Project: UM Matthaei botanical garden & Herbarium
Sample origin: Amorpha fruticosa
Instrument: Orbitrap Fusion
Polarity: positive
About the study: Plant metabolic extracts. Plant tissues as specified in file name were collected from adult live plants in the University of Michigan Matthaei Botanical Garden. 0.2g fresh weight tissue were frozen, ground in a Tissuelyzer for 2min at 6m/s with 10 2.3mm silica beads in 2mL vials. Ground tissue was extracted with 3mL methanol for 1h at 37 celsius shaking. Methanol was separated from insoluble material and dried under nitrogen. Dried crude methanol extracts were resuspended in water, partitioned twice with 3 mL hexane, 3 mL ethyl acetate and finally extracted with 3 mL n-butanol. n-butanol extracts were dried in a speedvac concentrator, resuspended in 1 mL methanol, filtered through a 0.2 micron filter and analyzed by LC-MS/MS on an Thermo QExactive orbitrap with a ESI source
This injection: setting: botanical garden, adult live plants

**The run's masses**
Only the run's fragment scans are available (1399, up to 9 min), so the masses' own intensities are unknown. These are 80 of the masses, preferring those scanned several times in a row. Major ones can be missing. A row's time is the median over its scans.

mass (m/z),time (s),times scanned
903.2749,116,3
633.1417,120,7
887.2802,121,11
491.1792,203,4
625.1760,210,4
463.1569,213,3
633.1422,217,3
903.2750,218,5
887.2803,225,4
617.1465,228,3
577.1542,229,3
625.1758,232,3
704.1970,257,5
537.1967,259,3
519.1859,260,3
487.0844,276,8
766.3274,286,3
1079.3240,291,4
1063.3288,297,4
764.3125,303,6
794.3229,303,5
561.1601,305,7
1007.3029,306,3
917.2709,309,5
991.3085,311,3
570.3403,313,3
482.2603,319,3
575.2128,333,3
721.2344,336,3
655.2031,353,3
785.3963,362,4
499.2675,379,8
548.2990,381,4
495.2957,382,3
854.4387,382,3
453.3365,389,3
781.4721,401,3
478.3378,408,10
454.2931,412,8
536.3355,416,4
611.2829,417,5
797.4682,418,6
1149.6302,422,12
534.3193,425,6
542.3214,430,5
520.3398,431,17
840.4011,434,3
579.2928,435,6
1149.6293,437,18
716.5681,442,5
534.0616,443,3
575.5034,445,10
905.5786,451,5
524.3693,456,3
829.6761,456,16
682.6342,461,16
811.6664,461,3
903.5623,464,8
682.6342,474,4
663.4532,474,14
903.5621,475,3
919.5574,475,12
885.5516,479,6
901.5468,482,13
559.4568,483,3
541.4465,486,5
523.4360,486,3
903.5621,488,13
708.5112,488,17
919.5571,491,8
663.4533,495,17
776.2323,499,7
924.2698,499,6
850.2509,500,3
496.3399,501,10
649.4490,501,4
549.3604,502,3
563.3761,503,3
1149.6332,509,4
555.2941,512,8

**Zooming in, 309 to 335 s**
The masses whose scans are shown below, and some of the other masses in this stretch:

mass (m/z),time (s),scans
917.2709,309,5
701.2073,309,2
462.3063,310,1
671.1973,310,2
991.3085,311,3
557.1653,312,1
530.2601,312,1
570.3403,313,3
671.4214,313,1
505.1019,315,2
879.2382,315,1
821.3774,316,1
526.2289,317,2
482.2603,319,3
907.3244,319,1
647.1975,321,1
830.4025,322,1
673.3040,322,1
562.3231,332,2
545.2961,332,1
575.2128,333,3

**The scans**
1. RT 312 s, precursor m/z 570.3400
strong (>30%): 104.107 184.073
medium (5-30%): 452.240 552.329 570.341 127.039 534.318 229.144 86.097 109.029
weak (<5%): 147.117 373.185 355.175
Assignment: Tentatively the lipid LPC 18:1;O3 (C26H52NO10P, [M+H]+). Estimated probability 0.92.
Peak assignments:
86.097: C5H12N+
104.107: C5H14NO+
109.029: C6H5O2+
127.039: C6H7O3+
147.117: C11H15+
184.073: C5H15NO4P+
229.144: C12H21O4+
452.240: C20H39NO8P+ (C6H14O2 lost)
552.329: C26H51NO9P+ (H2O lost)
570.341: C26H53NO10P+ (precursor)

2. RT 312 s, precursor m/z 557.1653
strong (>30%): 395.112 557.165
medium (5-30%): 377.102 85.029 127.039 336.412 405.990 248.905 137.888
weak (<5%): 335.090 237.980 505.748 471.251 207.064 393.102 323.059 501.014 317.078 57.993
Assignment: Neutral losses: C6H10O5 to 395.112, C6H12O6 to 377.102. Fragments with one fitting formula: 127.039 C6H7O3+, 85.029 C4H5O2+. Formula: undetermined. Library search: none.

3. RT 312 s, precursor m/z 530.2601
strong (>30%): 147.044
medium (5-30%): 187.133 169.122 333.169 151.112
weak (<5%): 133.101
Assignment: Ion C25H40NO11+, likely [M+NH4]+ of C25H36O11; structure open. Estimated probability 0.99.
Peak assignments:
133.101: C10H13+
147.044: C9H7O2+
151.112: C10H15O+
169.122: C10H17O2+
187.133: C10H19O3+

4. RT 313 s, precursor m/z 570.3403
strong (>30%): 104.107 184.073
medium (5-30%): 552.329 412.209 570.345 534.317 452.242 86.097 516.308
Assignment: Tentatively the lipid LPC 18:1;O3 (C26H52NO10P, [M+H]+). Estimated probability 0.94.
Peak assignments:
86.097: C5H12N+
104.107: C5H14NO+
184.073: C5H15NO4P+
452.242: C20H39NO8P+ (C6H14O2 lost)
516.308: C26H47NO7P+ (3 H2O lost)
552.329: C26H51NO9P+ (H2O lost)
570.345: C26H53NO10P+ (precursor)

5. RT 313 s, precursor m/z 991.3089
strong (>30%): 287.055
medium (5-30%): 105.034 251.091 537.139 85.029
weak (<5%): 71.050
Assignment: Ion C46H55O24+, likely [M+H]+ of C46H54O24; structure open. Estimated probability 0.95.
Peak assignments:
71.050: C4H7O+
85.029: C4H5O2+
105.034: C7H5O+
287.055: C15H11O6+

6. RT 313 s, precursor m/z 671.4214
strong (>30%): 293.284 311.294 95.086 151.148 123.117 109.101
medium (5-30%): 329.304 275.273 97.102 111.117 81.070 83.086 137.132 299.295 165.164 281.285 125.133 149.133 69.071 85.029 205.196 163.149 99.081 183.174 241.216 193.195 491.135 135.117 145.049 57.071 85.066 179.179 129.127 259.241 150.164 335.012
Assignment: Ion C32H63O14+, likely [M+H]+ of C32H62O14; structure open. Estimated probability 0.94.
Peak assignments:
57.071: C4H9+
69.071: C5H9+
81.070: C6H9+
83.086: C6H11+
85.029: C4H5O2+
85.066: C5H9O+
95.086: C7H11+
97.102: C7H13+
99.081: C6H11O+
109.101: C8H13+
111.117: C8H15+
123.117: C9H15+
125.133: C9H17+
129.127: C8H17O+
135.117: C10H15+
137.132: C10H17+
145.049: C6H9O4+
149.133: C11H17+
151.148: C11H19+
163.149: C12H19+
165.164: C12H21+
179.179: C13H23+
183.174: C12H23O+
193.195: C14H25+
205.196: C15H25+
241.216: C15H29O2+
281.285: C19H37O+
293.284: C20H37O+
299.295: C19H39O2+
311.294: C20H39O2+

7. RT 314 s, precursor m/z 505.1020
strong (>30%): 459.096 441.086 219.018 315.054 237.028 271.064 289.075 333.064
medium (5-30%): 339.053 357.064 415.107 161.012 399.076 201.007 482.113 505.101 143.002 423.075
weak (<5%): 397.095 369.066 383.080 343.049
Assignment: Ranked ion formulas (unconfirmed): C21H21N4O9S+, score 0.24. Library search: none.

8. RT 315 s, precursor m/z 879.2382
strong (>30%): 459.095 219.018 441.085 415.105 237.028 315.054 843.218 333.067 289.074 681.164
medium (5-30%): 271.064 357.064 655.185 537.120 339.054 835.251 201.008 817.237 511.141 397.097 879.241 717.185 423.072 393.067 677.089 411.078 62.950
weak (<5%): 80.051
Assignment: Neutral losses: 2 H2O to 843.218, CO2 to 835.251. Formula: undetermined. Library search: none.

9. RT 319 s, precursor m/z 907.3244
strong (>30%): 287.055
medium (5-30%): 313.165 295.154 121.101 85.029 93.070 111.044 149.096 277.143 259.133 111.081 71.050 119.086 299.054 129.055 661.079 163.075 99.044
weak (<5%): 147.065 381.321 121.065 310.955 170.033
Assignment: Ion C43H55O21+, likely [M+H]+ of C43H54O21; structure open. Estimated probability 0.94. Class: Flavonoids.
Peak assignments:
71.050: C4H7O+
85.029: C4H5O2+
93.070: C7H9+
99.044: C5H7O2+
111.044: C6H7O2+
111.081: C7H11O+
119.086: C9H11+
121.065: C8H9O+
121.101: C9H13+
129.055: C6H9O3+
147.065: C6H11O4+
149.096: C10H13O+
163.075: C10H11O2+
259.133: C16H19O3+
277.143: C16H21O4+
287.055: C15H11O6+
295.154: C16H23O5+
313.165: C16H25O6+

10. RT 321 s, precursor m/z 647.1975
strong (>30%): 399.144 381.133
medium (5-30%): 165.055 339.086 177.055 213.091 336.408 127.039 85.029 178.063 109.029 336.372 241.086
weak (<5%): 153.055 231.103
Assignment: Ion C31H35O15+, likely [M+H]+ of C31H34O15; structure open. Estimated probability 0.86.
Peak assignments:
85.029: C4H5O2+
109.029: C6H5O2+
127.039: C6H7O3+
153.055: C8H9O3+
165.055: C9H9O3+
177.055: C10H9O3+
213.091: C14H13O2+
231.103: C14H15O3+
241.086: C15H13O3+
339.086: C19H15O6+
381.133: C22H21O6+
399.144: C22H23O7+

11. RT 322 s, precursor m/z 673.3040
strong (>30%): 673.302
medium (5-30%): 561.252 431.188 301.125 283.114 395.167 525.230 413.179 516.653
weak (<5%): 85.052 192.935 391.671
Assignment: Formula: undetermined. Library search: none.

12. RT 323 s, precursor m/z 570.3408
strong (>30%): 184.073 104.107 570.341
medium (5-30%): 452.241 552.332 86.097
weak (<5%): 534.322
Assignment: Tentatively the lipid LPC 18:1;O3 (C26H52NO10P, [M+H]+). Estimated probability 0.94.
Peak assignments:
86.097: C5H12N+
104.107: C5H14NO+
184.073: C5H15NO4P+
452.241: C20H39NO8P+ (C6H14O2 lost)
534.322: C26H49NO8P+ (2 H2O lost)
552.332: C26H51NO9P+ (H2O lost)
570.341: C26H53NO10P+ (precursor)

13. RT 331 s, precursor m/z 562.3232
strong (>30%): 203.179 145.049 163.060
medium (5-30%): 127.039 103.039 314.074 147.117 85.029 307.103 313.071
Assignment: Tentative composition C27H48NO11+. This scan alone may not settle the call. Estimated probability 0.73.
Peak assignments:
85.029: C4H5O2+
103.039: C4H7O3+
127.039: C6H7O3+
145.049: C6H9O4+
147.117: C11H15+
163.060: C6H11O5+
203.179: C15H23+
307.103: C12H19O9+
314.074: C9H16NO11+

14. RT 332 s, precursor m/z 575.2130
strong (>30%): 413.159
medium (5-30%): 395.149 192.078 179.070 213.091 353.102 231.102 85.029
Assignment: Ion C29H35O12+, likely [M+H]+ of C29H34O12; structure open. Estimated probability 1.00.
Peak assignments:
85.029: C4H5O2+
179.070: C10H11O3+
192.078: C11H12O3+•
213.091: C14H13O2+
231.102: C14H15O3+
353.102: C20H17O6+
395.149: C23H23O6+ (C6H12O6 lost)
413.159: C23H25O7+ (C6H10O5 lost)

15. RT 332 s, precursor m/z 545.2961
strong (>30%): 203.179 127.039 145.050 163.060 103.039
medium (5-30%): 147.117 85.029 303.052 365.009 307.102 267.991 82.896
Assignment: Tentative composition C27H45O11+. Estimated probability 0.74.
Peak assignments:
85.029: C4H5O2+
103.039: C4H7O3+
127.039: C6H7O3+
145.050: C6H9O4+
147.117: C11H15+
163.060: C6H11O5+
203.179: C15H23+
307.102: C12H19O9+

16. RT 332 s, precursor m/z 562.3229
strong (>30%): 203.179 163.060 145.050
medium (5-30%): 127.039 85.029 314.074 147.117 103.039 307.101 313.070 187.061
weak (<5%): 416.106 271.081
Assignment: Ion C27H48NO11+, likely [M+NH4]+ of C27H44O11; structure open. This scan alone may not settle the call. Estimated probability 0.70.
Peak assignments:
85.029: C4H5O2+
103.039: C4H7O3+
127.039: C6H7O3+
145.050: C6H9O4+
147.117: C11H15+
163.060: C6H11O5+
187.061: C8H11O5+
203.179: C15H23+
271.081: C12H15O7+
314.074: C9H16NO11+

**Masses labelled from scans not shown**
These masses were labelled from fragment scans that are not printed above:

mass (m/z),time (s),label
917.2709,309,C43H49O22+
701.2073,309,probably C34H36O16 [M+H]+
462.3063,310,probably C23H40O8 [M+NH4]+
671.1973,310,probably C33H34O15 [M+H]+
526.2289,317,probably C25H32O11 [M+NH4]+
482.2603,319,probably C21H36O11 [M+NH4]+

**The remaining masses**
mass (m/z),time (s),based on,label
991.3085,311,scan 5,probably C46H54O24 [M+H]+
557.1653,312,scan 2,unlabelled
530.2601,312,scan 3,probably C25H36O11 [M+NH4]+
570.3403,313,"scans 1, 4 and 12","tentatively LPC 18:1;O3, C26H52NO10P [M+H]+"
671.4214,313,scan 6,probably C32H62O14 [M+H]+
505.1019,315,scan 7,unlabelled
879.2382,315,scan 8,unlabelled
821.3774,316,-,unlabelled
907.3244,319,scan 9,probably C43H54O21 [M+H]+
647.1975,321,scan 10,probably C31H34O15 [M+H]+
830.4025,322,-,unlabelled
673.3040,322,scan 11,unlabelled
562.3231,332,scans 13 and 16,probably C27H44O11 [M+NH4]+
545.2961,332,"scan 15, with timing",probably [M+H]+ of the molecule that gives 562.3231 (C27H44O11)
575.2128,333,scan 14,probably C29H34O12 [M+H]+

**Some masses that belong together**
- At 332 s, 2 masses probably come from one molecule, C27H44O11: 562.3231 [M+NH4]+ and 545.2961 [M+H]+.